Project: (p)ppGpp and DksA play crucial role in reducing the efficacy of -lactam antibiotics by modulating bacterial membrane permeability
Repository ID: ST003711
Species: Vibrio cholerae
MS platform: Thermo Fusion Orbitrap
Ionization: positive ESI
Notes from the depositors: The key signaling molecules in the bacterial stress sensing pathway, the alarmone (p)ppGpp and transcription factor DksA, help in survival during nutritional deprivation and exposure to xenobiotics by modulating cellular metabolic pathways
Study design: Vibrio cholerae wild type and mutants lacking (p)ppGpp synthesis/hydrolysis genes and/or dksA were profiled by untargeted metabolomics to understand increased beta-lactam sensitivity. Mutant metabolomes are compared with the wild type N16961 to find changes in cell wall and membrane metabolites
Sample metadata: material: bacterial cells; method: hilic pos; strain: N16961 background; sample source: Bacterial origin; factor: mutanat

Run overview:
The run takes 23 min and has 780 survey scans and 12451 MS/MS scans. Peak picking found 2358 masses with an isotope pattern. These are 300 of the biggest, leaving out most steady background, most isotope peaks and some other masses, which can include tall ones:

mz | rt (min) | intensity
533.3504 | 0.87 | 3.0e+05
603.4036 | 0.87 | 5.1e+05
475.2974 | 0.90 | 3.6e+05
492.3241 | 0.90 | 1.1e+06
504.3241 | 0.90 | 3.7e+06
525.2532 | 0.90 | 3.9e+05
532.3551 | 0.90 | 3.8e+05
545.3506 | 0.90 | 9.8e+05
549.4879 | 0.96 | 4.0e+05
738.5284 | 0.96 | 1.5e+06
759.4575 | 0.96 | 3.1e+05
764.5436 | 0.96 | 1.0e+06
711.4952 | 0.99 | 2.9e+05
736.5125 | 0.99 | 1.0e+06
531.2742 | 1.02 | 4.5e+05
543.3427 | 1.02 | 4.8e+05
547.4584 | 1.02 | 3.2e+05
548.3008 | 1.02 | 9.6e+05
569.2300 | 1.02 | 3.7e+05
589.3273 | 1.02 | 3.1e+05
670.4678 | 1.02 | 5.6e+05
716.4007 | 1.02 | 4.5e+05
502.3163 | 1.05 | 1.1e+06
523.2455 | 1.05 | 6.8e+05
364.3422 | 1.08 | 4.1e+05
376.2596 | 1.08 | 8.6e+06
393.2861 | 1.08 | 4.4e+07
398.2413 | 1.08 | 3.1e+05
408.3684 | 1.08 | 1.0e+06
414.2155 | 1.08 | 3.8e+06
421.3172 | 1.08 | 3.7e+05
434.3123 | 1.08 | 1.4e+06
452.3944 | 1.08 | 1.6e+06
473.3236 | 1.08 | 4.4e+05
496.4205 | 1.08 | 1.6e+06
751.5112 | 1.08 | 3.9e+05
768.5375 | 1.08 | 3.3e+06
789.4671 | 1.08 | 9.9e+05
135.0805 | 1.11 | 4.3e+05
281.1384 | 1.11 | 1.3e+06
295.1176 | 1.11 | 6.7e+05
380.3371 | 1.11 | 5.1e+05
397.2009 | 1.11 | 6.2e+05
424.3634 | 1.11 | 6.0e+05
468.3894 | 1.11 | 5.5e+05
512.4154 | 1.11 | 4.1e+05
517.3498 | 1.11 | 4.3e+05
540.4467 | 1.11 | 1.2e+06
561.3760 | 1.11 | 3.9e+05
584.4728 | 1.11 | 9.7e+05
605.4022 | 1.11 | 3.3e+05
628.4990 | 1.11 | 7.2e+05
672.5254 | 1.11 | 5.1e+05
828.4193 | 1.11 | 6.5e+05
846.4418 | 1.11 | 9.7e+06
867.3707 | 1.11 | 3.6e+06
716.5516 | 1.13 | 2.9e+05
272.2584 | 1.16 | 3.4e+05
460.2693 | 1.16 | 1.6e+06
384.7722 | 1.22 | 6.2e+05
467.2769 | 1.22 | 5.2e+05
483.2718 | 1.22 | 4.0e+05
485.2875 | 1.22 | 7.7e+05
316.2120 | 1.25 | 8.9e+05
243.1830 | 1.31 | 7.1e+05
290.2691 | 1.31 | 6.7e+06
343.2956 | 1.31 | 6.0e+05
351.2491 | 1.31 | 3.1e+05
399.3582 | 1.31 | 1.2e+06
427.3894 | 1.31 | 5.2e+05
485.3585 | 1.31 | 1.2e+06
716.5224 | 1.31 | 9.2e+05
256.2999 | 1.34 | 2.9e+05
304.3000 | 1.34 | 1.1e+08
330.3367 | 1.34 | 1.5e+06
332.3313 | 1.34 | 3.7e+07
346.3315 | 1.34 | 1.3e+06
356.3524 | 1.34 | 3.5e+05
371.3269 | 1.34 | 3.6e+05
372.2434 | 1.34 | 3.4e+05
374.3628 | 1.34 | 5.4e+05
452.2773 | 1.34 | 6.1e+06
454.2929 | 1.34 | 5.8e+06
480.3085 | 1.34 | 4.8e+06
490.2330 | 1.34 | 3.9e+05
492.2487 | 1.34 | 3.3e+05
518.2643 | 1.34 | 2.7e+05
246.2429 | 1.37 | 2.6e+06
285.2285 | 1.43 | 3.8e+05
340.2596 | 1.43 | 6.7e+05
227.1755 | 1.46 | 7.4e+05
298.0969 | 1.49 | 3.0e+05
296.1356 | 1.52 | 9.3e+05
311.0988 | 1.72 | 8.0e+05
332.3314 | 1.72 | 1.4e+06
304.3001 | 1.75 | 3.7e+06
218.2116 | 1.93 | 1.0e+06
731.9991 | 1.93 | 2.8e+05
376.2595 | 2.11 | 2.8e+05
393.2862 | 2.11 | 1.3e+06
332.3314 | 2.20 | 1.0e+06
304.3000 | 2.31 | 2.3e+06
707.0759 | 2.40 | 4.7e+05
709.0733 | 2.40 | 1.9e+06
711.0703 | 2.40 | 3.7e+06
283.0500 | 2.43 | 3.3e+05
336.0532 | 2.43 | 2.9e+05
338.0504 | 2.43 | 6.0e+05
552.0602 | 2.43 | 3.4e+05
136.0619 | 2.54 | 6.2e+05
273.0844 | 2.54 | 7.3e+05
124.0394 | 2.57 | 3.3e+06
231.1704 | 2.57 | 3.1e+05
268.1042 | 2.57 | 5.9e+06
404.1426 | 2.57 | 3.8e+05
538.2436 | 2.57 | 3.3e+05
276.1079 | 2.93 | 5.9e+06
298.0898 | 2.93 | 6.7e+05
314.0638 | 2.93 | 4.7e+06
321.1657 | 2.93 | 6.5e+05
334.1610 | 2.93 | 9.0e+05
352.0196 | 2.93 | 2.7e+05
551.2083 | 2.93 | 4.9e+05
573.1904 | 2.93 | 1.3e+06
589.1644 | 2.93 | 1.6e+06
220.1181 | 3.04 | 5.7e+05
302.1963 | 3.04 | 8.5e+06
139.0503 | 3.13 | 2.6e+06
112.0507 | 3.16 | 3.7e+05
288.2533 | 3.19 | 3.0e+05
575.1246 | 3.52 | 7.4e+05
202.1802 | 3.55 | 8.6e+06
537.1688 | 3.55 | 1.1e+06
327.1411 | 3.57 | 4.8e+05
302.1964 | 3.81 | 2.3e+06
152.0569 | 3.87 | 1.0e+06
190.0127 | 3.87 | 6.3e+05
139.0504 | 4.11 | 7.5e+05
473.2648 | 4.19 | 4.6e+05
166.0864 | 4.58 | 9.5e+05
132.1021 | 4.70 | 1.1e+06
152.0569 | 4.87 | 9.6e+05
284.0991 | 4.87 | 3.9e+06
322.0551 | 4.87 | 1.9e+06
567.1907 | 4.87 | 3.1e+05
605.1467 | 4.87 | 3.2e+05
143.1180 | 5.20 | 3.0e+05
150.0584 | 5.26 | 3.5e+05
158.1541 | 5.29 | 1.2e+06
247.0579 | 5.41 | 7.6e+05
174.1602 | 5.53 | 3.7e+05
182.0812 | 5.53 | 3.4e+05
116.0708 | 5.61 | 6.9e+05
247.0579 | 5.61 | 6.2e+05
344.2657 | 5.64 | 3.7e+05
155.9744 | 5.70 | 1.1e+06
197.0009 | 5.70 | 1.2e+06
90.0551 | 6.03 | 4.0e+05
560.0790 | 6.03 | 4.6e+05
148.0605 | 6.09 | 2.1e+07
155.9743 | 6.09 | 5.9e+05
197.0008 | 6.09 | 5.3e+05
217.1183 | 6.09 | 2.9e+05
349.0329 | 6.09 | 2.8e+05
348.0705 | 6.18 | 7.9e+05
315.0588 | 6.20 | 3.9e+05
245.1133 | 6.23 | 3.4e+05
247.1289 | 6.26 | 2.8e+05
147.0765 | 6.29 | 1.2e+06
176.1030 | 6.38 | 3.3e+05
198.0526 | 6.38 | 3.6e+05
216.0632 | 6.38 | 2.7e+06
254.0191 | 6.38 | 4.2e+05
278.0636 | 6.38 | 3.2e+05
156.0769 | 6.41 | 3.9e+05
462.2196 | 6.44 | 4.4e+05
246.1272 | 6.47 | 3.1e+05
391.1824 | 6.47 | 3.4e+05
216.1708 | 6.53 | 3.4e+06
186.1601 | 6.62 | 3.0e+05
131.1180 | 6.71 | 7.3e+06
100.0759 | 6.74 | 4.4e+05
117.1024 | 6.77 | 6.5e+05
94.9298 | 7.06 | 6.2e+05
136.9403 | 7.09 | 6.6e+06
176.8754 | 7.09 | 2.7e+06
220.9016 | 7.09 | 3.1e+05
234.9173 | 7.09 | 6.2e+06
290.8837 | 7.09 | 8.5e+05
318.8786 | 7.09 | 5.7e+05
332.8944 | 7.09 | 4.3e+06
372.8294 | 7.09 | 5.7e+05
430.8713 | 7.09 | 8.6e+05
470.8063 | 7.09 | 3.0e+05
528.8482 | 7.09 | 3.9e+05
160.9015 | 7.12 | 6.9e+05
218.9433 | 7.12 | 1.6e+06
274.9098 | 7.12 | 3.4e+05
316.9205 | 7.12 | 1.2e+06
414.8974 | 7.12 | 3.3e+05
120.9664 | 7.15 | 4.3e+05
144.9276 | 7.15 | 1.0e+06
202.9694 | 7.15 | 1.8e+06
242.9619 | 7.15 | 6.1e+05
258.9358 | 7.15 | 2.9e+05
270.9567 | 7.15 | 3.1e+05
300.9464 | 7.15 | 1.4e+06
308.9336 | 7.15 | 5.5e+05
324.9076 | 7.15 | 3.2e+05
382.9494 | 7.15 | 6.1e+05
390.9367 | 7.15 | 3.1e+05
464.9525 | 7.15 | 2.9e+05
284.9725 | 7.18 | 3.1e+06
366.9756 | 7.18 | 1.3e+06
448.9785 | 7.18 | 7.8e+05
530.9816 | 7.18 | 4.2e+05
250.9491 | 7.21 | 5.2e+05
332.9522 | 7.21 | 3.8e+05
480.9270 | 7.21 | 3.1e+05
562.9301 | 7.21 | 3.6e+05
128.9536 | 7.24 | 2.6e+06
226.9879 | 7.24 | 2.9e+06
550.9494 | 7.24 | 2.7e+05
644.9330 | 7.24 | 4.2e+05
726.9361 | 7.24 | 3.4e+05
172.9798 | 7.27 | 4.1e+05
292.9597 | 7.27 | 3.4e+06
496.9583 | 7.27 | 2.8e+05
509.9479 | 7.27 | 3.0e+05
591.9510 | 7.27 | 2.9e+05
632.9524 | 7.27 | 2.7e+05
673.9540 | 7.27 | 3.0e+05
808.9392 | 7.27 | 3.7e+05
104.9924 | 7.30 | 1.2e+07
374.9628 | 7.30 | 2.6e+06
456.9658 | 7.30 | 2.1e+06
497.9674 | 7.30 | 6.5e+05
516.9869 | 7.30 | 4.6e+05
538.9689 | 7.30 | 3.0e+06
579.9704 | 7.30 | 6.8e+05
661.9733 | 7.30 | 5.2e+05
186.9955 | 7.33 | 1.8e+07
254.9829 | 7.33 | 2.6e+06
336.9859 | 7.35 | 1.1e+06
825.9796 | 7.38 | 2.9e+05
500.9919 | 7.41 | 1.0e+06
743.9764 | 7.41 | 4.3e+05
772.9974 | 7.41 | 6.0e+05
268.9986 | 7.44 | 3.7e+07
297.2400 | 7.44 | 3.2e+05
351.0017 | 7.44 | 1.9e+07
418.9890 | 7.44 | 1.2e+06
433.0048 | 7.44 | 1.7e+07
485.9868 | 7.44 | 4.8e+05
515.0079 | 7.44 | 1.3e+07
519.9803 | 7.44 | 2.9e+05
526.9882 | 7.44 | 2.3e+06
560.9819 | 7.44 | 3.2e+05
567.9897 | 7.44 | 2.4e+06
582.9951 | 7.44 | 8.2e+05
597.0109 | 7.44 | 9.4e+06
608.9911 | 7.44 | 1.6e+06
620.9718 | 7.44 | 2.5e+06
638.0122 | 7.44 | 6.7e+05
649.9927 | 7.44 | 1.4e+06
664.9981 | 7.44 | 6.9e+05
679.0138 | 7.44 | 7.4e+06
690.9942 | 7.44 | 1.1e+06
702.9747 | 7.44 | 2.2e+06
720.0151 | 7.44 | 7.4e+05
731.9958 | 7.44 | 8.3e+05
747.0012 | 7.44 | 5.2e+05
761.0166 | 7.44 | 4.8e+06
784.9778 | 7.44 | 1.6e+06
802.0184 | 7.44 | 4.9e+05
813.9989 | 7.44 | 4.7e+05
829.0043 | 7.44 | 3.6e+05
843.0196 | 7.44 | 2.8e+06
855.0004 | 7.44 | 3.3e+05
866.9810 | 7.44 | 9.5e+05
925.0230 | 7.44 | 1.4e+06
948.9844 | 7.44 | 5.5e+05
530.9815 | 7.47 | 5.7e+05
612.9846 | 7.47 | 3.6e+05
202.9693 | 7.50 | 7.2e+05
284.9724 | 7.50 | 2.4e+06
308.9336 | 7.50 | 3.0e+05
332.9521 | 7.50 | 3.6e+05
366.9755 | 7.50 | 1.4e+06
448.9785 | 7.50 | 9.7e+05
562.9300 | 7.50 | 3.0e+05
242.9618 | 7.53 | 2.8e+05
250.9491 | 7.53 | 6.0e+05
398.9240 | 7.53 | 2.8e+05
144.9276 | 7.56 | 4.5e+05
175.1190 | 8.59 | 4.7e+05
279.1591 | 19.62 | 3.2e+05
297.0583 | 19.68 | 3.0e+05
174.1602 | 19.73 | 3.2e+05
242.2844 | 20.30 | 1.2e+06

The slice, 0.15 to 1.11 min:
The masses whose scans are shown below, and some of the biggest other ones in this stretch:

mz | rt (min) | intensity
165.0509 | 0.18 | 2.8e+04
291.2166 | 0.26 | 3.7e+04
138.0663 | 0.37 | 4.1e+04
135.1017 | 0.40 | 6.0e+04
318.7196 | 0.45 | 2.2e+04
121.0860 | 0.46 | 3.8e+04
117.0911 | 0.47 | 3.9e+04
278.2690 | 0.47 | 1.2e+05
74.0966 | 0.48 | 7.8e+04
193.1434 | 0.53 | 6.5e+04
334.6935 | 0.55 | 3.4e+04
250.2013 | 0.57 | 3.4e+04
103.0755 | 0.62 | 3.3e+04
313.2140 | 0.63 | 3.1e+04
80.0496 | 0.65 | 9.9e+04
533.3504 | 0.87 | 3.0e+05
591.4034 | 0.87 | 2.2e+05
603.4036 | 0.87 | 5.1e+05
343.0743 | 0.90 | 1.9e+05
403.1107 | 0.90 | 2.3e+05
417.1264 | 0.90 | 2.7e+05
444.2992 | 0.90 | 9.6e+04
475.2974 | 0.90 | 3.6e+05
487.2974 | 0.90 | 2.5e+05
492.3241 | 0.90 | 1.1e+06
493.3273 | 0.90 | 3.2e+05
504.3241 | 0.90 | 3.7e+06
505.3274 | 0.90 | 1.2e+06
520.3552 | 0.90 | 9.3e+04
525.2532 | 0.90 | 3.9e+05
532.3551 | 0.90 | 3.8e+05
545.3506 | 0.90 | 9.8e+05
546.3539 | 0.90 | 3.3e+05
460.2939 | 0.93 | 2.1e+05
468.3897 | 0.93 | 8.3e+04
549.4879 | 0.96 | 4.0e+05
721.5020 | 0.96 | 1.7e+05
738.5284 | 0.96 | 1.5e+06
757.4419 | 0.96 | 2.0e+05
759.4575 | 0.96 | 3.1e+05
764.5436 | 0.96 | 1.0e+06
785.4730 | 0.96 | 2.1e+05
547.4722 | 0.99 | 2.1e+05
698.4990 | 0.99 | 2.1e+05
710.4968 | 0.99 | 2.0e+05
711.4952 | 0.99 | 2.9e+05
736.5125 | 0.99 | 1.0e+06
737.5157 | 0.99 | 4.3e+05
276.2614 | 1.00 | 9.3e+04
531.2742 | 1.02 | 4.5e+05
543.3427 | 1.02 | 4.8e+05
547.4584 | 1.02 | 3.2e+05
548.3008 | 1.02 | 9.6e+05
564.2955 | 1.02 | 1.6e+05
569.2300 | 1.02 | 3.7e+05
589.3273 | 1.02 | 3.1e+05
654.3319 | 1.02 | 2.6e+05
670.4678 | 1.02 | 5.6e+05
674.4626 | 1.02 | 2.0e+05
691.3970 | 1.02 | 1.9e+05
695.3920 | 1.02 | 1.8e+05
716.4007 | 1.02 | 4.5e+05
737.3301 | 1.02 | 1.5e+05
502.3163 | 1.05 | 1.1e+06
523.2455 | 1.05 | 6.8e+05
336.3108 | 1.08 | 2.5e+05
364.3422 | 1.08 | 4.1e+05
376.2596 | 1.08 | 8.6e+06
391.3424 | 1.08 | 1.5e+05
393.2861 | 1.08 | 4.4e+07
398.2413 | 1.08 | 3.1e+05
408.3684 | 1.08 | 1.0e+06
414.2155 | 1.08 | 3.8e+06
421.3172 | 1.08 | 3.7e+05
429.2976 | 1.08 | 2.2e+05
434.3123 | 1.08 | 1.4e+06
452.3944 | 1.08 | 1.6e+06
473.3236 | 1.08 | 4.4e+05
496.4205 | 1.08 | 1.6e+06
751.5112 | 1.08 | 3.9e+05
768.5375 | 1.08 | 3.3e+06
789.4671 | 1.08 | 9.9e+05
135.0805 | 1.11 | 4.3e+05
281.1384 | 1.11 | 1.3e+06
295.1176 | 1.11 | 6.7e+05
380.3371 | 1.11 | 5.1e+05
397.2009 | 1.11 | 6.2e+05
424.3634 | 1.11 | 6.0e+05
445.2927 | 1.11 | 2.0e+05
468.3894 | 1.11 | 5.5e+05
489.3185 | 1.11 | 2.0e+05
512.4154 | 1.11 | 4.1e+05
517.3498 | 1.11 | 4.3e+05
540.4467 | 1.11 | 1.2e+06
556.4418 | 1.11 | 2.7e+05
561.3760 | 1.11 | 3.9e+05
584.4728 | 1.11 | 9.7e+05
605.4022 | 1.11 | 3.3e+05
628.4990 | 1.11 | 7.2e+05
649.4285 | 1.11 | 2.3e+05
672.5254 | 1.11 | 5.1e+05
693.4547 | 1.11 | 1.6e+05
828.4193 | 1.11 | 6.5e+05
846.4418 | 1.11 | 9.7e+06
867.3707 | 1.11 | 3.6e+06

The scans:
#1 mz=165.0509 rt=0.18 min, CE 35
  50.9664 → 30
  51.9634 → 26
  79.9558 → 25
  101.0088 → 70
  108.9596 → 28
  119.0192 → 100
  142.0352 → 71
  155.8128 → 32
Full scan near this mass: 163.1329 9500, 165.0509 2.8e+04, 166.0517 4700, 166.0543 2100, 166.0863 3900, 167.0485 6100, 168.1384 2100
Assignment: Reads as magnesium adduct ion (MgC6H9N2O2+). Confidence 0.65.

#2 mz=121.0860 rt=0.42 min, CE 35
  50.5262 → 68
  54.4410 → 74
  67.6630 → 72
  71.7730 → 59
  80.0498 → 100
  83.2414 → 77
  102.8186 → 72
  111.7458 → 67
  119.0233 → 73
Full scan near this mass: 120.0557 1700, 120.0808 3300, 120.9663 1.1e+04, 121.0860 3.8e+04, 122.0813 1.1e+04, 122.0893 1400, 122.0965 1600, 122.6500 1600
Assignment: Ion formula C5H13O3+; adduct and structure open. This scan alone may not settle the call. Some main peaks are unassigned, so the spectrum may be mixed.

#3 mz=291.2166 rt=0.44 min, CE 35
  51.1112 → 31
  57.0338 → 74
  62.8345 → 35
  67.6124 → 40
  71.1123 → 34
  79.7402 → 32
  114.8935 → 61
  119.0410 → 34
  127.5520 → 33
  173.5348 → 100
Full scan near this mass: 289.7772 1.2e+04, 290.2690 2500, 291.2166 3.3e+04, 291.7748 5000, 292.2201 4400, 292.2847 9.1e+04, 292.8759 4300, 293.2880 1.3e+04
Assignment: Tentative composition C15H31O5+. Some main peaks are unassigned, so the spectrum may be mixed.

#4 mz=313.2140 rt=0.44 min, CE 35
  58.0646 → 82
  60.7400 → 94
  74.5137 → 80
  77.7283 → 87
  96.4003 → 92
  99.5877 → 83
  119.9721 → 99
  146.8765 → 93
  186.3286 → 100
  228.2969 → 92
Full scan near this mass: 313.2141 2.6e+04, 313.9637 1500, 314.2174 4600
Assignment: Ion formula C16H34KO3+; adduct and structure open. This ion alone may not settle the call. Some main peaks are unassigned, so the spectrum may be mixed.

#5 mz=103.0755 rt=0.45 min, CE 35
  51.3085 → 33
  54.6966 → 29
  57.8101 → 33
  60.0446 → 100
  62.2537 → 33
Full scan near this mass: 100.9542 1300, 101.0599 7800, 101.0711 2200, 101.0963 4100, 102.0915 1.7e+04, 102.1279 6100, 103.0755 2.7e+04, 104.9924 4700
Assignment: Ion formula C5H11O2+; adduct and structure open. This scan alone may not settle the call. Some main peaks are unassigned, so the spectrum may be mixed.

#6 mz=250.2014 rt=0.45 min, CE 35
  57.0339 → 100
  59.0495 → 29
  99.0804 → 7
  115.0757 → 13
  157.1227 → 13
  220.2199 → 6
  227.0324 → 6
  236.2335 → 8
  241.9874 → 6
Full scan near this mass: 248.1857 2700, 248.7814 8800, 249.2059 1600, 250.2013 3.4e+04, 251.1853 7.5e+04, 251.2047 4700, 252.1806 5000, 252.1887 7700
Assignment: Tentative composition C12H28NO4+. Confidence 0.67.
Assigned peaks:
- 157.1227 C9H17O2+
- 115.0757 C6H11O2+
- 99.0804 C6H11O+
- 59.0495 C3H7O+ (loss of C9H21NO3)
- 57.0339 C3H5O+
Structure candidates for C12H24O4 [M+NH4]+, most likely first:
- 0.31 C=CCOCC(C)OCC(C)OCC(C)O
- 0.05 2-[2-(2-prop-2-enoxypropoxy)propoxy]propan-1-ol, C=CCOC(C)COC(C)COC(C)CO
- 0.64 other

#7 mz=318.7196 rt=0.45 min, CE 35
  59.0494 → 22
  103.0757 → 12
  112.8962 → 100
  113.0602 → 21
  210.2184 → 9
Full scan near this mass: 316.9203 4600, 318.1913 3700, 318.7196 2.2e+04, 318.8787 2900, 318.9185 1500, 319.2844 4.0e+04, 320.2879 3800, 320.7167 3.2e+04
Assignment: Likely inorganic or metal-containing ion. This scan alone may not settle the call. Confidence 0.78. The spectrum may be mixed.

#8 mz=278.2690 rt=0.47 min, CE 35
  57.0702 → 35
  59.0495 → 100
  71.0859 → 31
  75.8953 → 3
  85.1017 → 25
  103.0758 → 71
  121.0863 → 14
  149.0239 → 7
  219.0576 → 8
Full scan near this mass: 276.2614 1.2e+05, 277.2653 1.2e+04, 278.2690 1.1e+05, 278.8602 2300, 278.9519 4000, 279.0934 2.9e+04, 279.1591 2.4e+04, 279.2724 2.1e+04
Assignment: Tentatively 1-[2-(2-methoxyethoxy)ethoxy]decane, CCCCCCCCCCOCCOCCOC or a related isomer (C15H32O3, [M+NH4]+). Confidence 0.52.
Assigned peaks:
- 121.0863 C5H13O3+ (loss of C10H23N)
- 103.0758 C5H11O2+
- 85.1017 C6H13+
- 71.0859 C5H11+
- 59.0495 C3H7O+
- 57.0702 C4H9+

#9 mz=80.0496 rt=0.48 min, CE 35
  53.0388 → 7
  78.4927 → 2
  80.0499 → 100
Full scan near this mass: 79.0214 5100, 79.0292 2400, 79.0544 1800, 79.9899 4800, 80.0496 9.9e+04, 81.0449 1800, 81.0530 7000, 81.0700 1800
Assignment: Ion formula C5H6N+; adduct and structure open. This scan alone may not settle the call. Confidence 0.98.
Assigned peaks:
- 80.0499 C5H6N+ (precursor)
- 53.0388 C4H5+ (loss of HCN)

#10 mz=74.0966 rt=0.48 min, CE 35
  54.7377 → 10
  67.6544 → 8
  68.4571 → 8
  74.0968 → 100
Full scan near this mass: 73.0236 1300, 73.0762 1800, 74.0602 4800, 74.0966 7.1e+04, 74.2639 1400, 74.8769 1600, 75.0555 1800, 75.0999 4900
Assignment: Tentative composition C4H12N+. May be an in-source fragment.

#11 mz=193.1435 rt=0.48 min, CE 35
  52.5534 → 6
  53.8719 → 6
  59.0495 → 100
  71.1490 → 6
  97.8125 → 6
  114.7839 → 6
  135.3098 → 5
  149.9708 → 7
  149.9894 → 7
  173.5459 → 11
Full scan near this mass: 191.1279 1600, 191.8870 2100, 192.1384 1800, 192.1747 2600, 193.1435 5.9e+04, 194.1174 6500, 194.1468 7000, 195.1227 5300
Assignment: Ion C9H21O4+, likely [M+H]+ of C9H20O4; structure open. Confidence 0.70.
Assigned peaks:
- 59.0495 C3H7O+ (loss of C6H14O3)

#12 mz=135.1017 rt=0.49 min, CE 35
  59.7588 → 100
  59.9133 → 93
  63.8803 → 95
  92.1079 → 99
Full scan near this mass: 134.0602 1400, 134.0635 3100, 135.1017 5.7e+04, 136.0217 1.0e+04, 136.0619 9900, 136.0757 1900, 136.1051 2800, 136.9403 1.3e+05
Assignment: Ion formula C6H15O3+; adduct and structure open. This scan alone may not settle the call. Some main peaks are unassigned, so the spectrum may be mixed.

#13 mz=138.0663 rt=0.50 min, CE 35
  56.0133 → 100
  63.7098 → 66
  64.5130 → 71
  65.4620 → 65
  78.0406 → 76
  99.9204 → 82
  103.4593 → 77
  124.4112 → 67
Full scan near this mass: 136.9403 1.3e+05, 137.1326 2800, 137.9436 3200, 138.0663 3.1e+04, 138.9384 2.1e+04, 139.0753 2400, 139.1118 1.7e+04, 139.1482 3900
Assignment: Ion C6H8N3O+, likely [M+H]+ of C6H7N3O; structure open. Some main peaks are unassigned, so the spectrum may be mixed.

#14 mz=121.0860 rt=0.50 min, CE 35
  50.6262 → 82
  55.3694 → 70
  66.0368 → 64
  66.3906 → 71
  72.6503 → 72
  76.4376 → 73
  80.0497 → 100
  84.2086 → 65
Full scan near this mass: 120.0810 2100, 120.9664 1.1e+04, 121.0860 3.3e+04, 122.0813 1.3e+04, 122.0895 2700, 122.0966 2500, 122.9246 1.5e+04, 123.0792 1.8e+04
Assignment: Tentative composition C5H13O3+. This scan alone may not settle the call. Some main peaks are unassigned, so the spectrum may be mixed.

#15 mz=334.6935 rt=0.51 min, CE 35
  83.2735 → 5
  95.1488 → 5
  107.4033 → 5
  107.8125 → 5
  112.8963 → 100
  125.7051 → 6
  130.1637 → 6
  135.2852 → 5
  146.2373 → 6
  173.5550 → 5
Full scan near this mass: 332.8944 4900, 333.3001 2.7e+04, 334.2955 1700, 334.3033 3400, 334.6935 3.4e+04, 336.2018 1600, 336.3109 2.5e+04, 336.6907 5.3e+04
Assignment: Likely inorganic or metal-containing ion. This scan alone may not settle the call. Confidence 0.78.

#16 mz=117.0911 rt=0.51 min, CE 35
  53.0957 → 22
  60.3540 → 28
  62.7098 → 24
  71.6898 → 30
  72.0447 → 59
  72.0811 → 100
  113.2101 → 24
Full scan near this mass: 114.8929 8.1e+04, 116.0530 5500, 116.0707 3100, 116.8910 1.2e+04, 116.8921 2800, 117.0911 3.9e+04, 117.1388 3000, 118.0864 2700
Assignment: Tentative composition C6H13O2+. May be an in-source fragment. Some main peaks are unassigned, so the spectrum may be mixed.

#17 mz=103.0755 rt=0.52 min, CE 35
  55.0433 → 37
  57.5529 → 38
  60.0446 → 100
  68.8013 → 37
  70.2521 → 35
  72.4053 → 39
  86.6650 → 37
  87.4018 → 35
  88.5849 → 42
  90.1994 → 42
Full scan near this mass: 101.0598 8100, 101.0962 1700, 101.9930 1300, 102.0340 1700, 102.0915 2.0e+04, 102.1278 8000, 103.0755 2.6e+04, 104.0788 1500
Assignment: Ion formula C5H11O2+; adduct and structure open. This scan alone may not settle the call. Some main peaks are unassigned, so the spectrum may be mixed.

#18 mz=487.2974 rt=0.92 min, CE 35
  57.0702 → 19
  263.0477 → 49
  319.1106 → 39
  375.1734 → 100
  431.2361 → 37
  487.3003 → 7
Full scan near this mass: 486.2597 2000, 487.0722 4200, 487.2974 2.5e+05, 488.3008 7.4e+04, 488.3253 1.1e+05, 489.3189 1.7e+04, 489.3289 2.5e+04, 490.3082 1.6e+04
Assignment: [M+H]+ of C29H43O4P; best candidate, uncertain: CC(C)(C)c1cc2c(c(C(C)(C)C)c1)OP(=O)(O)Oc1c(cc(C(C)(C)C)cc1C(C)(C)C)C2. Confidence 0.54.
Assigned peaks:
- 487.3003 C29H44O4P+ (precursor)
- 431.2361 C25H36O4P+ (loss of C4H8)
- 375.1734 C21H28O4P+ (loss of C8H16)
- 319.1106 C17H20O4P+ (loss of C12H24)
- 263.0477 C13H12O4P+
- 57.0702 C4H9+
Structure candidates for C29H43O4P [M+H]+, most likely first:
- 0.54 CC(C)(C)c1cc2c(c(C(C)(C)C)c1)OP(=O)(O)Oc1c(cc(C(C)(C)C)cc1C(C)(C)C)C2
- 0.04 CC(C)(C)c1ccc2c(C(C)(C)C)c1Cc1c(C(C)(C)C)ccc(c1C(C)(C)C)OP(=O)(O)O2
- 0.04 COP1(=O)Oc2c(cc(C(C)(C)C)cc2C(C)(C)C)-c2cc(C(C)(C)C)cc(C(C)(C)C)c2O1
- 0.04 CC(C)(C)c1cc2c(c(C(C)(C)C)c1)Cc1c(cc(C(C)(C)C)cc1C(C)(C)C)OP(=O)(O)O2
- 0.34 other

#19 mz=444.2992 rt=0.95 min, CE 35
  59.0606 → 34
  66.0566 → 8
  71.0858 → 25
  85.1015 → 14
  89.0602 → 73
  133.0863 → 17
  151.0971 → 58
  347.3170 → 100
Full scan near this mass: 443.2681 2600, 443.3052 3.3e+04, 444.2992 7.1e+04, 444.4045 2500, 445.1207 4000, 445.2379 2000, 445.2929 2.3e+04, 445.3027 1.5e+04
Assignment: Ion C20H46NO7S+, likely [M+NH4]+ of C20H42O7S; structure open. Confidence 0.88.
Assigned peaks:
- 347.3170 C20H43O4+ (loss of H3NO3S)
- 151.0971 C6H15O4+
- 133.0863 C6H13O3+
- 89.0602 C4H9O2+
- 85.1015 C6H13+
- 71.0858 C5H11+
Structure candidates for C20H42O7S [M+NH4]+, most likely first:
- 0.49 2-[2-(2-tetradecoxyethoxy)ethoxy]ethyl hydrogen sulfate, CCCCCCCCCCCCCCOCCOCCOCCOS(=O)(=O)O
- 0.51 other

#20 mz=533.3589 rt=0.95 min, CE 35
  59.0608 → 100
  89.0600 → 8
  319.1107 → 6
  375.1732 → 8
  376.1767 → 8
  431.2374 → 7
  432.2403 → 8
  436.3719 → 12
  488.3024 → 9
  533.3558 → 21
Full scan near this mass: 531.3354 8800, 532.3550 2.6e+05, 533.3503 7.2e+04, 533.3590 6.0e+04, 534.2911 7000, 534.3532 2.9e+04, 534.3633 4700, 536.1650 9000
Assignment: Tentative formulas, best first: C30H49N2O6+ 0.37. The spectrum may be mixed.

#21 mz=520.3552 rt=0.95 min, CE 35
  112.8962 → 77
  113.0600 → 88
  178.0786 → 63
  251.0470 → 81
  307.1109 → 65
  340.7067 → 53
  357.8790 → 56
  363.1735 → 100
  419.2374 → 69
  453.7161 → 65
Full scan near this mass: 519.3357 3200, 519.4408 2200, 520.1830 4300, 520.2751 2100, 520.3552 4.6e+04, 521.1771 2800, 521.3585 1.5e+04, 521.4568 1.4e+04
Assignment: Tentative composition C30H51NO4P+. This scan alone may not settle the call. Confidence 0.86.
Assigned peaks:
- 419.2374 C24H36O4P+ (loss of C6H15N)
- 363.1735 C20H28O4P+ (loss of C10H23N)
- 307.1109 C16H20O4P+
- 251.0470 C12H12O4P+

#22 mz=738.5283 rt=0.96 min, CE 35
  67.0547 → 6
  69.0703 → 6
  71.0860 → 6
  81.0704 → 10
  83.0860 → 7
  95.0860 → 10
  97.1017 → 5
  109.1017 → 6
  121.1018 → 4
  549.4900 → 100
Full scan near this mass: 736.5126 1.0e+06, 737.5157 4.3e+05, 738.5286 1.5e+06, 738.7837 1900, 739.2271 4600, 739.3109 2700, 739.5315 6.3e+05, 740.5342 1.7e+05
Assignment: Lipid: PG 32:1 (C38H73O10P, [M+NH4]+).
Assigned peaks:
- 549.4900 C35H65O4+
- 121.1018 C9H13+
- 109.1017 C8H13+
- 97.1017 C7H13+
- 95.0860 C7H11+
- 83.0860 C6H11+
- 81.0704 C6H9+
- 71.0860 C5H11+
- 69.0703 C5H9+
- 67.0547 C5H7+

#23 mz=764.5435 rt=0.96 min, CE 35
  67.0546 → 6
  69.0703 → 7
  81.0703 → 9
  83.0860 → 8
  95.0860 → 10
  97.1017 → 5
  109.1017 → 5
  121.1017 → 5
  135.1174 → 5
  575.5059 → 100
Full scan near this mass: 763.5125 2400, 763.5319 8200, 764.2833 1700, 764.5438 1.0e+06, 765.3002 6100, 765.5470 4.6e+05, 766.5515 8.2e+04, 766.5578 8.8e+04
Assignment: [M+NH4]+ of PG 34:2, C40H75O10P (rule-based lipid annotation). Only the total of carbons and double bonds is known.
Assigned peaks:
- 575.5059 C37H67O4+
- 135.1174 C10H15+
- 121.1017 C9H13+
- 109.1017 C8H13+
- 97.1017 C7H13+
- 95.0860 C7H11+
- 83.0860 C6H11+
- 81.0703 C6H9+
- 69.0703 C5H9+
- 67.0546 C5H7+

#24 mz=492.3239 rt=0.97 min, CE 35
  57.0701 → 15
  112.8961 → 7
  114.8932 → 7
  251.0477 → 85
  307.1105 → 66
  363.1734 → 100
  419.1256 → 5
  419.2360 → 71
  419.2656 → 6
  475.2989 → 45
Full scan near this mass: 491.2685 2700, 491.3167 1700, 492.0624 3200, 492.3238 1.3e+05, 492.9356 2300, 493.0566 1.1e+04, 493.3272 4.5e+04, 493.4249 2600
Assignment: [M+NH4]+ of C28H43O4P; best candidate, uncertain: bis(2,4-ditert-butylphenyl) hydrogen phosphate, CC(C)(C)c1ccc(OP(=O)(O)Oc2ccc(C(C)(C)C)cc2C(C)(C)C)c(C(C)(C)C)c1. Confidence 0.63. Likely class: Organic phosphoric acids and derivatives.
Assigned peaks:
- 475.2989 C28H44O4P+ (loss of NH3)
- 419.2360 C24H36O4P+ (loss of C4H11N)
- 363.1734 C20H28O4P+ (loss of C8H19N)
- 307.1105 C16H20O4P+ (loss of C12H27N)
- 251.0477 C12H12O4P+
- 57.0701 C4H9+
Structure candidates for C28H43O4P [M+NH4]+, most likely first:
- 0.63 bis(2,4-ditert-butylphenyl) hydrogen phosphate, CC(C)(C)c1ccc(OP(=O)(O)Oc2ccc(C(C)(C)C)cc2C(C)(C)C)c(C(C)(C)C)c1
- 0.04 bis(2,6-ditert-butylphenyl) hydrogen phosphate, CC(C)(C)c1cccc(C(C)(C)C)c1OP(=O)(O)Oc1c(C(C)(C)C)cccc1C(C)(C)C
- 0.03 bis(3,5-ditert-butylphenyl) hydrogen phosphate, CC(C)(C)c1cc(OP(=O)(O)Oc2cc(C(C)(C)C)cc(C(C)(C)C)c2)cc(C(C)(C)C)c1
- 0.30 other

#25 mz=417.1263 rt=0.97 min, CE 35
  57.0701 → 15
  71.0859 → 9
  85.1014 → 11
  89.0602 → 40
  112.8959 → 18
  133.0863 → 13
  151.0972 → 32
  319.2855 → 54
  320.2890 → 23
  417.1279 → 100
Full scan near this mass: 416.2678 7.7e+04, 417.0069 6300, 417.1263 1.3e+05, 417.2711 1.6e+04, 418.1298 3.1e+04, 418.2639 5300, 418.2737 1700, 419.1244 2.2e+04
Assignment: Unassigned.

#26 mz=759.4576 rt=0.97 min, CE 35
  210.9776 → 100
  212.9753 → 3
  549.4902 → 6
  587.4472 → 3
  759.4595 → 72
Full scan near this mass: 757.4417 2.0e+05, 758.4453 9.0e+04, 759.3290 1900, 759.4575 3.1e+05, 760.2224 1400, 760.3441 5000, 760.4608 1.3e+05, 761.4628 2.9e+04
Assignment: Appears at about the same time as scan 22, and together they fit one molecule, C38H73O10P, as [M+NH4]+ there and [M+K]+ here. That would make the ion C38H73KO10P+.
Assigned peaks:
- 759.4595 C38H73KO10P+ (precursor)
- 549.4902 C35H65O4+
- 210.9776 C3H9KO6P+

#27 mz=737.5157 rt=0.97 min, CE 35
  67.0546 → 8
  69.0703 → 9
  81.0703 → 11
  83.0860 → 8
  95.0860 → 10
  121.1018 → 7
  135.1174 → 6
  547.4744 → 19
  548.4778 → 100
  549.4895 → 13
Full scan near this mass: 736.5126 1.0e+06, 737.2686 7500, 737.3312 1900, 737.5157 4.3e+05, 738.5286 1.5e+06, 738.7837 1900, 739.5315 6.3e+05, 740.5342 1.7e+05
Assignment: Ion formula C38H75NO10P+; adduct and structure open. What was isolated is the M+1 isotope of that ion.

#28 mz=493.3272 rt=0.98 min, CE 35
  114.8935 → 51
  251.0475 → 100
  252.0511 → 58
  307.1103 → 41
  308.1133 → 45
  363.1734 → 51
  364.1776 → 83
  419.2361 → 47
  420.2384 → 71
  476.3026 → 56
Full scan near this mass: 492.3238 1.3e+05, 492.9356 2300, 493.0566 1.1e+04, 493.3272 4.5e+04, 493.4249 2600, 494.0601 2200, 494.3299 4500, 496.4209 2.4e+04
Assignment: Ion formula C28H47NO4P+; adduct and structure open. What was isolated is the M+1 isotope of that ion.

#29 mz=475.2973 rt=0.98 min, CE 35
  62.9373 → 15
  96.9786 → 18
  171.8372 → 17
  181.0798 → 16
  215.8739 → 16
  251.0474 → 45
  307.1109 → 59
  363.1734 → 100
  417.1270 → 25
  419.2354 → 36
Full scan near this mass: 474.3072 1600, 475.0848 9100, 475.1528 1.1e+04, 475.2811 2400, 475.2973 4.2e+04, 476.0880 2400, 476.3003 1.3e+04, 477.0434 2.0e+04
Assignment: Comes out with scan 24, and the two masses fit one molecule, C28H43O4P, as [M+NH4]+ there and [M+H]+ here. [M+H]+ of C28H43O4P; best candidate, uncertain: bis(2,4-ditert-butylphenyl) hydrogen phosphate, CC(C)(C)c1ccc(OP(=O)(O)Oc2ccc(C(C)(C)C)cc2C(C)(C)C)c(C(C)(C)C)c1. Confidence 0.56. Likely class: Organic phosphoric acids and derivatives.
Assigned peaks:
- 419.2354 C24H36O4P+ (loss of C4H8)
- 363.1734 C20H28O4P+ (loss of C8H16)
- 307.1109 C16H20O4P+ (loss of C12H24)
- 251.0474 C12H12O4P+
Structure candidates for C28H43O4P [M+H]+, most likely first:
- 0.56 bis(2,4-ditert-butylphenyl) hydrogen phosphate, CC(C)(C)c1ccc(OP(=O)(O)Oc2ccc(C(C)(C)C)cc2C(C)(C)C)c(C(C)(C)C)c1
- 0.44 other

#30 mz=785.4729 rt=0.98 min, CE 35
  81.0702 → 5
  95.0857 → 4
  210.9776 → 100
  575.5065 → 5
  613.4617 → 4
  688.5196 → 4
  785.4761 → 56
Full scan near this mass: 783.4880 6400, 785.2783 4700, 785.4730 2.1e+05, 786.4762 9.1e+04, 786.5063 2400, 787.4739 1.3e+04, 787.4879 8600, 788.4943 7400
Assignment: Comes out with scan 23, and the two masses fit one molecule, C40H75O10P, as [M+NH4]+ there and [M+K]+ here. So this ion is probably C40H75KO10P+.
Assigned peaks:
- 785.4761 C40H75KO10P+ (precursor)
- 575.5065 C37H67O4+
- 210.9776 C3H9KO6P+
- 95.0857 C7H11+
- 81.0702 C6H9+

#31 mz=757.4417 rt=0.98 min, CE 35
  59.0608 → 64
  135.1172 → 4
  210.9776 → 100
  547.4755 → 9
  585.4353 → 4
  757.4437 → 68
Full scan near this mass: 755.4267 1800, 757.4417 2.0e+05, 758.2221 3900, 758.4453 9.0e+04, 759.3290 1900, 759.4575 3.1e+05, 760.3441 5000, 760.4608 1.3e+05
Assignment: Tentative composition C38H71KO10P+. Confidence 0.65.
Assigned peaks:
- 757.4437 C38H71KO10P+ (precursor)
- 547.4755 C35H63O4+
- 210.9776 C3H9KO6P+

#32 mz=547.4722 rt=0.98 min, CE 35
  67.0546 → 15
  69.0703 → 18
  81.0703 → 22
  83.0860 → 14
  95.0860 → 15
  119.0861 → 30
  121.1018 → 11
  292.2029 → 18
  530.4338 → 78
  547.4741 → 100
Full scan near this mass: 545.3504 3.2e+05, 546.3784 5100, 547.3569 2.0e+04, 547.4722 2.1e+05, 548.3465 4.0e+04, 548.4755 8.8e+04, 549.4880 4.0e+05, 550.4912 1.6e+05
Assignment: Tentative composition C35H63O4+. Confidence 0.70.
Assigned peaks:
- 547.4741 C35H63O4+ (precursor)
- 121.1018 C9H13+
- 119.0861 C9H11+
- 95.0860 C7H11+
- 83.0860 C6H11+
- 81.0703 C6H9+
- 69.0703 C5H9+
- 67.0546 C5H7+

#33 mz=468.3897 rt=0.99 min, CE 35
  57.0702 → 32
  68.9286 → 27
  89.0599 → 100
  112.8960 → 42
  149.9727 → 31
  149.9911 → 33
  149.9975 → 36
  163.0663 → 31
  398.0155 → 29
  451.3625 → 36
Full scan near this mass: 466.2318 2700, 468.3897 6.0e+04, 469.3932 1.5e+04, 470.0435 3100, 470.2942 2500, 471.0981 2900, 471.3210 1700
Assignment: Tentative composition C24H54NO7+. Some main peaks are unassigned, so the spectrum may be mixed.

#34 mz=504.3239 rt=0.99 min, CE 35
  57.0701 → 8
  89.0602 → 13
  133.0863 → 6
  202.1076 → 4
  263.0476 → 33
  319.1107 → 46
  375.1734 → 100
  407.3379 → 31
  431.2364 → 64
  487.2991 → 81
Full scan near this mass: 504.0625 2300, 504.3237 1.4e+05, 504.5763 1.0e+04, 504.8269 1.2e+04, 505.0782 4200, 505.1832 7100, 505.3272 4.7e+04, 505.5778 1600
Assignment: Appears at about the same time as scan 18, and together they fit one molecule, C29H43O4P, as [M+H]+ there and [M+NH4]+ here. Going by this scan only: Tentative composition C29H44NO6+. What was isolated is the M+2 isotope of that ion.

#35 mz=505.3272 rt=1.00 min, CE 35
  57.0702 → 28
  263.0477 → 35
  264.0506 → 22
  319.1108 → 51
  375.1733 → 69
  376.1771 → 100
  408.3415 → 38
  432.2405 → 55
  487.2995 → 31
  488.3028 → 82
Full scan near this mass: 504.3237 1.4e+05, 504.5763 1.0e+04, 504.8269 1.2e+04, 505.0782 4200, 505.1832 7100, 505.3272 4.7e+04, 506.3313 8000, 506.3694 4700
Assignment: Tentative composition C29H47NO4P+. What was isolated is the M+1 isotope of that ion.

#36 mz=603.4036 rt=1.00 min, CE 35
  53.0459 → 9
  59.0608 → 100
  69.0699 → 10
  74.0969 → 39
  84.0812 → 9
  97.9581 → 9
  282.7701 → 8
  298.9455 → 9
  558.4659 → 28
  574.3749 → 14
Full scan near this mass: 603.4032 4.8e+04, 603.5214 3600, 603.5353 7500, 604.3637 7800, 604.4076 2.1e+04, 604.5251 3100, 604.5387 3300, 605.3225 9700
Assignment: Not annotated.

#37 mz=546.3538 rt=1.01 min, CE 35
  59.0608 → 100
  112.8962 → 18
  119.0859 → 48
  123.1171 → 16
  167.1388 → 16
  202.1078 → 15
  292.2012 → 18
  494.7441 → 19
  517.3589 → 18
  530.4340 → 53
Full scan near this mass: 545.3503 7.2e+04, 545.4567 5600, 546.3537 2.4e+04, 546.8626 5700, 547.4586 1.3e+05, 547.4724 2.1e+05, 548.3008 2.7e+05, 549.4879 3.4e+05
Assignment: Unknown.

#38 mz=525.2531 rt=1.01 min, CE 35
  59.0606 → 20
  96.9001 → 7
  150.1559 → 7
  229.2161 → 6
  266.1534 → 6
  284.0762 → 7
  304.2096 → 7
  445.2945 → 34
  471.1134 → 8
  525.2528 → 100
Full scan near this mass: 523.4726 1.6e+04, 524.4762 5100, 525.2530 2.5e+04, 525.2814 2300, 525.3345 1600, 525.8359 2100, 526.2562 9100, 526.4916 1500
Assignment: Appears at about the same time as scan 18, and together they fit one molecule, C29H43O4P, as [M+H]+ there and [M+K]+ here. That would make the ion C29H43KO4P+.

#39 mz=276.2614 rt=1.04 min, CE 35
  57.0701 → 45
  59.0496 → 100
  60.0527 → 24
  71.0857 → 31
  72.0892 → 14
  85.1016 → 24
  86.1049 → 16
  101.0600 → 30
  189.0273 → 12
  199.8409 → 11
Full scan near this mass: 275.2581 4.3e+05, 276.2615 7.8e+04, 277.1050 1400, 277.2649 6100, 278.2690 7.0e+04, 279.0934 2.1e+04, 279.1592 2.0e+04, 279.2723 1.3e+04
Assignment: Ion C16H35O3+, likely [M+H]+ of C16H34O3; structure open. What was isolated is the M+1 isotope of that ion. Confidence 0.91.

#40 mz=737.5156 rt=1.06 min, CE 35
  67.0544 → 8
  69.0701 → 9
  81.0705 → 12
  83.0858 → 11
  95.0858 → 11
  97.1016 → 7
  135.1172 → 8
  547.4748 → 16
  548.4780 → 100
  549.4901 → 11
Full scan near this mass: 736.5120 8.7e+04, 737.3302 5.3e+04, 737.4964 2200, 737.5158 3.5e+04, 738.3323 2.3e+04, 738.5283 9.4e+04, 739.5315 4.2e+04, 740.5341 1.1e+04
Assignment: Ion formula C38H75NO10P+; adduct and structure open. What was isolated is the M+1 isotope of that ion. The spectrum may be mixed.

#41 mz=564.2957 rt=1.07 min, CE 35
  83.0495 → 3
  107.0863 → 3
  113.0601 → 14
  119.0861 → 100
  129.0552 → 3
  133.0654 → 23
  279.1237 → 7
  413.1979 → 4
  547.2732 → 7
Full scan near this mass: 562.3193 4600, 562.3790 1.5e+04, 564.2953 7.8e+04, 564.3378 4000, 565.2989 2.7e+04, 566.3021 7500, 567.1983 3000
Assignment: Tentative composition C33H42NO7+. Confidence 0.60.
Assigned peaks:
- 547.2732 C33H39O7+ (loss of NH3)
- 279.1237 C15H19O5+
- 133.0654 C9H9O+
- 119.0861 C9H11+
- 113.0601 C6H9O2+

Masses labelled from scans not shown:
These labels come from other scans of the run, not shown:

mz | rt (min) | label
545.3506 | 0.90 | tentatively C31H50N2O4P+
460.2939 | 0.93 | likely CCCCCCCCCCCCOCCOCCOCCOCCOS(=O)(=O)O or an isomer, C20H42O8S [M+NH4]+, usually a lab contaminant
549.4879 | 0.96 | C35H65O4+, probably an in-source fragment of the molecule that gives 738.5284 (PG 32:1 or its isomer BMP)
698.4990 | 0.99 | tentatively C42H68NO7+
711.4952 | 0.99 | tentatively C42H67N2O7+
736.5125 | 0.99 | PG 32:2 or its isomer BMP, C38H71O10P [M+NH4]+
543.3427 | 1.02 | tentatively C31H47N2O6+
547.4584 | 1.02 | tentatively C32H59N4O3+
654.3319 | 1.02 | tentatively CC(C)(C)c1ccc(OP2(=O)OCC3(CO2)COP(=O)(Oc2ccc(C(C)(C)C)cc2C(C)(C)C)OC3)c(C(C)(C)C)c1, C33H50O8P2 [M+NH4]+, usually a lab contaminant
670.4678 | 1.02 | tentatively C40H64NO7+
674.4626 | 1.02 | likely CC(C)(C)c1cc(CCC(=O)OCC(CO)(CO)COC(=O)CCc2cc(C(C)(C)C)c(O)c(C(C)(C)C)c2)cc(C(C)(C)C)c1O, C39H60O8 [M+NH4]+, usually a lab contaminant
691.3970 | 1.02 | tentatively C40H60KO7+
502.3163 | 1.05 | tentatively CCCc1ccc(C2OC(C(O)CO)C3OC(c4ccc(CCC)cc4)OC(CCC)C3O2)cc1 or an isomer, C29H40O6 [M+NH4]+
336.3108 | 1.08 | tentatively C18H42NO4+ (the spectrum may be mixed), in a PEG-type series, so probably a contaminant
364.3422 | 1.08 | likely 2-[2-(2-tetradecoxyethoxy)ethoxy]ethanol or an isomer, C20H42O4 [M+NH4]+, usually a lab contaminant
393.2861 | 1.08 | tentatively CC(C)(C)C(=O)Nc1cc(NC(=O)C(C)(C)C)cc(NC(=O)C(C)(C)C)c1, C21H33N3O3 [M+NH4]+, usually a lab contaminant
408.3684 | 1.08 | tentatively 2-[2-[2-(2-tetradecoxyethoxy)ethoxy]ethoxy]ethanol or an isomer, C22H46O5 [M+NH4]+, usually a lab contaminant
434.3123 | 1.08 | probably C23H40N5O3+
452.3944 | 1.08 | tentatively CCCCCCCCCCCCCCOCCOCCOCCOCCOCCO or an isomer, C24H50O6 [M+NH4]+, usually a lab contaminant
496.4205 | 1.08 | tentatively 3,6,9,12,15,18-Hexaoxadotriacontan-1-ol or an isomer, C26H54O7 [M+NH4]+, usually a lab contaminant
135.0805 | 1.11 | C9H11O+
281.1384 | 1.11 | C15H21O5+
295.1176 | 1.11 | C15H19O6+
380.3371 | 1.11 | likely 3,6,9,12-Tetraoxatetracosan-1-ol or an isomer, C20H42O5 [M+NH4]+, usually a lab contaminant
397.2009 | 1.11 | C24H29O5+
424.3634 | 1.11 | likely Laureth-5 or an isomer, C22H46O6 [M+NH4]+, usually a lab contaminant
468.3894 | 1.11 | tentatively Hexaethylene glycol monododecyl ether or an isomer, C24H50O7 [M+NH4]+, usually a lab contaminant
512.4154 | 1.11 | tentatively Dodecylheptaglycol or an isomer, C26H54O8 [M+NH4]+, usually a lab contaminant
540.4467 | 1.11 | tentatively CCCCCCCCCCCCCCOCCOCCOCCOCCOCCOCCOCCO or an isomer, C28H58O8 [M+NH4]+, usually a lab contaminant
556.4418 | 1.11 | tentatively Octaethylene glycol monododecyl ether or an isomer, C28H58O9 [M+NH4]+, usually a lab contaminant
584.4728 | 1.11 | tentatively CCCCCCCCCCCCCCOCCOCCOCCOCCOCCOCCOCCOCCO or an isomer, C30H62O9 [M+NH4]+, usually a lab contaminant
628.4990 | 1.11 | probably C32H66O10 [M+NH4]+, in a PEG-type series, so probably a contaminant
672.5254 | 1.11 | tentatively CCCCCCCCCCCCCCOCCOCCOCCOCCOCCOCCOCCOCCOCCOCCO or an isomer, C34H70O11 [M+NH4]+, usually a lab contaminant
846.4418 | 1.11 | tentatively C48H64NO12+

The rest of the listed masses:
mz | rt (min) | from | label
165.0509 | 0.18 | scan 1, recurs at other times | probably a magnesium adduct ion (perhaps background, or a peak's tail)
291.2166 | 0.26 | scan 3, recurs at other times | tentatively C15H31O5+ (the spectrum may be mixed) (perhaps background, or a peak's tail)
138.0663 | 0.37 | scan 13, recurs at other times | probably C6H7N3O [M+H]+ (the spectrum may be mixed) (perhaps background, or a peak's tail)
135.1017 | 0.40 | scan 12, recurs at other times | probably C6H15O3+ (the spectrum may be mixed) (perhaps background, or a peak's tail)
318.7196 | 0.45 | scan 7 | probably an inorganic or metal-containing ion
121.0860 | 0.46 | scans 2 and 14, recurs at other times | probably C5H13O3+ (the spectrum may be mixed) (perhaps background, or a peak's tail)
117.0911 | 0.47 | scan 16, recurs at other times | tentatively C6H13O2+ (the spectrum may be mixed) (perhaps background, or a peak's tail)
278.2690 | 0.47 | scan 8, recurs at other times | tentatively 1-[2-(2-methoxyethoxy)ethoxy]decane or an isomer, C15H32O3 [M+NH4]+, usually a lab contaminant (perhaps background, or a peak's tail)
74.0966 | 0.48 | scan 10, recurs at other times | tentatively C4H12N+ (perhaps background, or a peak's tail)
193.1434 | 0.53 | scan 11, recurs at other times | probably C9H20O4 [M+H]+ (perhaps background, or a peak's tail)
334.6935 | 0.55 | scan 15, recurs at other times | probably an inorganic or metal-containing ion (perhaps background, or a peak's tail)
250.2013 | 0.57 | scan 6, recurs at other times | tentatively C12H28NO4+ (perhaps background, or a peak's tail)
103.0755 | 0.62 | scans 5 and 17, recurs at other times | probably C5H11O2+ (the spectrum may be mixed) (perhaps background, or a peak's tail)
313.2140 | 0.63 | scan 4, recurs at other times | probably C16H34KO3+ (the spectrum may be mixed) (perhaps background, or a peak's tail)
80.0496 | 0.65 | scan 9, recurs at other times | probably C5H6N+ (perhaps background, or a peak's tail)
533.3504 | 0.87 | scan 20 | not assigned
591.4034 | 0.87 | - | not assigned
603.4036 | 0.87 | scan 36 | not assigned
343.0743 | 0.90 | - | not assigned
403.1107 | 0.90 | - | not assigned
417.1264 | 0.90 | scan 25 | not assigned
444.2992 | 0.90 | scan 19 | probably C20H42O7S [M+NH4]+
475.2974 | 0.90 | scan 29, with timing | probably [M+H]+ of the molecule that gives 492.3241 (C28H43O4P), usually a lab contaminant
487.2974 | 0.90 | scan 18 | tentatively CC(C)(C)c1cc2c(c(C(C)(C)C)c1)OP(=O)(O)Oc1c(cc(C(C)(C)C)cc1C(C)(C)C)C2, C29H43O4P [M+H]+, usually a lab contaminant
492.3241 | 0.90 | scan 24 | tentatively bis(2,4-ditert-butylphenyl) hydrogen phosphate, C28H43O4P [M+NH4]+, usually a lab contaminant
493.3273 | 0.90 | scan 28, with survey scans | probably an isotope peak of 492.3241
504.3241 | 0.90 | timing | probably [M+NH4]+ of the molecule that gives 487.2974 (C29H43O4P), usually a lab contaminant
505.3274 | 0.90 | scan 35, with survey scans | probably an isotope peak of 504.3241
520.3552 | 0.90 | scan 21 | tentatively C30H51NO4P+
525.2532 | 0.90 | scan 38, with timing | probably [M+K]+ of the molecule that gives 487.2974 (C29H43O4P), usually a lab contaminant
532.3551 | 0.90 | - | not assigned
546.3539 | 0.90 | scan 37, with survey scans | probably an isotope peak of 545.3506
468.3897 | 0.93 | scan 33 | tentatively C24H54NO7+ (the spectrum may be mixed), in a PEG-type series, so probably a contaminant
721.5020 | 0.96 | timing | probably [M+H]+ of the molecule that gives 738.5284 (PG 32:1 or its isomer BMP)
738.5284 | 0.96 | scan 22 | PG 32:1 or its isomer BMP, C38H73O10P [M+NH4]+
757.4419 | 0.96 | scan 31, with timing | probably [M+K]+ of the molecule that gives 736.5125 (PG 32:2 or its isomer BMP)
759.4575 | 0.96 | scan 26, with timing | probably [M+K]+ of the molecule that gives 738.5284 (PG 32:1 or its isomer BMP)
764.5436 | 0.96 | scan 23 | PG 34:2 or its isomer BMP, C40H75O10P [M+NH4]+
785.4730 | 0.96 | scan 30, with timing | probably [M+K]+ of the molecule that gives 764.5436 (PG 34:2 or its isomer BMP)
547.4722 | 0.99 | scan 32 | tentatively C35H63O4+
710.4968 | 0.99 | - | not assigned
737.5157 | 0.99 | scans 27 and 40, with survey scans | probably an isotope peak of 736.5125
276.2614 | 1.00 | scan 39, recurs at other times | perhaps an isotope peak of C16H35O3+ (perhaps background, or a peak's tail)
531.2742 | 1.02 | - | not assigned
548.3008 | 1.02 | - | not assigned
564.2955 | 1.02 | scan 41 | tentatively C33H42NO7+
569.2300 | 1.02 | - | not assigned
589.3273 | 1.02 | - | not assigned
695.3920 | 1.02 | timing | probably [M+K]+ of the molecule that gives 674.4626 (C39H60O8), usually a lab contaminant
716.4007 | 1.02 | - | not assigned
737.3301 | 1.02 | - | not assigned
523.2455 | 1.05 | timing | probably [M+K]+ of the molecule that gives 502.3163 (C29H40O6)
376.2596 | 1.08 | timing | probably [M+H]+ of the molecule that gives 393.2861 (C21H33N3O3), usually a lab contaminant
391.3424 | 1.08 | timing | probably [M+H]+ of the molecule that gives 408.3684 (C22H46O5), usually a lab contaminant
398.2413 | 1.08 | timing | probably [M+Na]+ of the molecule that gives 393.2861 (C21H33N3O3), usually a lab contaminant
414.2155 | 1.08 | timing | probably [M+K]+ of the molecule that gives 393.2861 (C21H33N3O3), usually a lab contaminant
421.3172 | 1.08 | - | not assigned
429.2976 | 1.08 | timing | probably [M+K]+ of the molecule that gives 408.3684 (C22H46O5), usually a lab contaminant
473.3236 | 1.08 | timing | probably [M+K]+ of the molecule that gives 452.3944 (tentatively CCCCCCCCCCCCCCOCCOCCOCCOCCOCCO or an isomer), usually a lab contaminant
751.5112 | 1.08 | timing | probably [2M+H]+ of the molecule that gives 393.2861 (C21H33N3O3), usually a lab contaminant
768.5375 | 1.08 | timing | probably [2M+NH4]+ of the molecule that gives 393.2861 (C21H33N3O3), usually a lab contaminant
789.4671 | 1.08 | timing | probably [2M+K]+ of the molecule that gives 393.2861 (C21H33N3O3), usually a lab contaminant
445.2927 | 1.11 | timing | probably [M+K]+ of the molecule that gives 424.3634 (likely Laureth-5 or an isomer), usually a lab contaminant
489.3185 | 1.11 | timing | probably [M+K]+ of the molecule that gives 468.3894 (tentatively Hexaethylene glycol monododecyl ether or an isomer), usually a lab contaminant
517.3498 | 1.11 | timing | probably [M+K]+ of the molecule that gives 496.4205 (tentatively 3,6,9,12,15,18-Hexaoxadotriacontan-1-ol or an isomer), usually a lab contaminant
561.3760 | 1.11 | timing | probably [M+K]+ of the molecule that gives 540.4467 (tentatively CCCCCCCCCCCCCCOCCOCCOCCOCCOCCOCCOCCO or an isomer), usually a lab contaminant
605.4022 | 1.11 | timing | probably [M+K]+ of the molecule that gives 584.4728 (tentatively CCCCCCCCCCCCCCOCCOCCOCCOCCOCCOCCOCCOCCO or an isomer), usually a lab contaminant
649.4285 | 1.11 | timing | probably [M+K]+ of the molecule that gives 628.4990 (C32H66O10), in a PEG-type series, so probably a contaminant
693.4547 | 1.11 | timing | probably [M+K]+ of the molecule that gives 672.5254 (C34H70O11), usually a lab contaminant
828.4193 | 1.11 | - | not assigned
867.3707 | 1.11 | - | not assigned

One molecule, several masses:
- At 0.90 min, 2 masses probably come from one molecule, tentatively bis(2,4-ditert-butylphenyl) hydrogen phosphate (C28H43O4P), usually a lab contaminant: 492.3241 [M+NH4]+ and 475.2974 [M+H]+.
- At 0.90 min, 3 masses probably come from one molecule, tentatively CC(C)(C)c1cc2c(c(C(C)(C)C)c1)OP(=O)(O)Oc1c(cc(C(C)(C)C)cc1C(C)(C)C)C2 (C29H43O4P), usually a lab contaminant: 487.2974 [M+H]+, 504.3241 [M+NH4]+ and 525.2532 [M+K]+.
- At 0.96 min, 4 masses probably come from one molecule, PG 32:1 or its isomer BMP (C38H73O10P): 738.5284 [M+NH4]+, 721.5020 [M+H]+, 759.4575 [M+K]+ and 549.4879 fragment.
- At 0.96 min, 2 masses probably come from one molecule, PG 34:2 or its isomer BMP (C40H75O10P): 764.5436 [M+NH4]+ and 785.4730 [M+K]+.
- At 0.99 min, 2 masses probably come from one molecule, PG 32:2 or its isomer BMP (C38H71O10P): 736.5125 [M+NH4]+ and 757.4419 [M+K]+.
- At 1.02 min, 2 masses probably come from one molecule, likely CC(C)(C)c1cc(CCC(=O)OCC(CO)(CO)COC(=O)CCc2cc(C(C)(C)C)c(O)c(C(C)(C)C)c2)cc(C(C)(C)C)c1O (C39H60O8), usually a lab contaminant: 674.4626 [M+NH4]+ and 695.3920 [M+K]+.
- At 1.05 min, 2 masses probably come from one molecule, tentatively CCCc1ccc(C2OC(C(O)CO)C3OC(c4ccc(CCC)cc4)OC(CCC)C3O2)cc1 or an isomer (C29H40O6): 502.3163 [M+NH4]+ and 523.2455 [M+K]+.
- At 1.08 min, 7 masses probably come from one molecule, tentatively CC(C)(C)C(=O)Nc1cc(NC(=O)C(C)(C)C)cc(NC(=O)C(C)(C)C)c1 (C21H33N3O3), usually a lab contaminant: 393.2861 [M+NH4]+, 376.2596 [M+H]+, 398.2413 [M+Na]+, 414.2155 [M+K]+, 751.5112 [2M+H]+, 768.5375 [2M+NH4]+ and 789.4671 [2M+K]+.
- At 1.08 min, 2 masses probably come from one molecule, tentatively CCCCCCCCCCCCCCOCCOCCOCCOCCOCCO or an isomer (C24H50O6), usually a lab contaminant: 452.3944 [M+NH4]+ and 473.3236 [M+K]+.
- At 1.08 min, 2 masses probably come from one molecule, tentatively 3,6,9,12,15,18-Hexaoxadotriacontan-1-ol or an isomer (C26H54O7), usually a lab contaminant: 496.4205 [M+NH4]+ and 517.3498 [M+K]+.
- At 1.08 min, 3 masses probably come from one molecule, tentatively 2-[2-[2-(2-tetradecoxyethoxy)ethoxy]ethoxy]ethanol or an isomer (C22H46O5), usually a lab contaminant: 408.3684 [M+NH4]+, 391.3424 [M+H]+ and 429.2976 [M+K]+.
- At 1.11 min, 2 masses probably come from one molecule, likely Laureth-5 or an isomer (C22H46O6), usually a lab contaminant: 424.3634 [M+NH4]+ and 445.2927 [M+K]+.
- At 1.11 min, 2 masses probably come from one molecule, tentatively CCCCCCCCCCCCCCOCCOCCOCCOCCOCCOCCOCCO or an isomer (C28H58O8), usually a lab contaminant: 540.4467 [M+NH4]+ and 561.3760 [M+K]+.
- At 1.11 min, 2 masses probably come from one molecule, tentatively CCCCCCCCCCCCCCOCCOCCOCCOCCOCCOCCOCCOCCO or an isomer (C30H62O9), usually a lab contaminant: 584.4728 [M+NH4]+ and 605.4022 [M+K]+.
- At 1.11 min, 2 masses probably come from one molecule, tentatively Hexaethylene glycol monododecyl ether or an isomer (C24H50O7), usually a lab contaminant: 468.3894 [M+NH4]+ and 489.3185 [M+K]+.
- At 1.11 min, 2 masses probably come from one molecule, tentatively CCCCCCCCCCCCCCOCCOCCOCCOCCOCCOCCOCCOCCOCCOCCO or an isomer (C34H70O11), usually a lab contaminant: 672.5254 [M+NH4]+ and 693.4547 [M+K]+.
- At 1.11 min, 2 masses probably come from one molecule, C32H66O10, in a PEG-type series, so probably a contaminant: 628.4990 [M+NH4]+ and 649.4285 [M+K]+.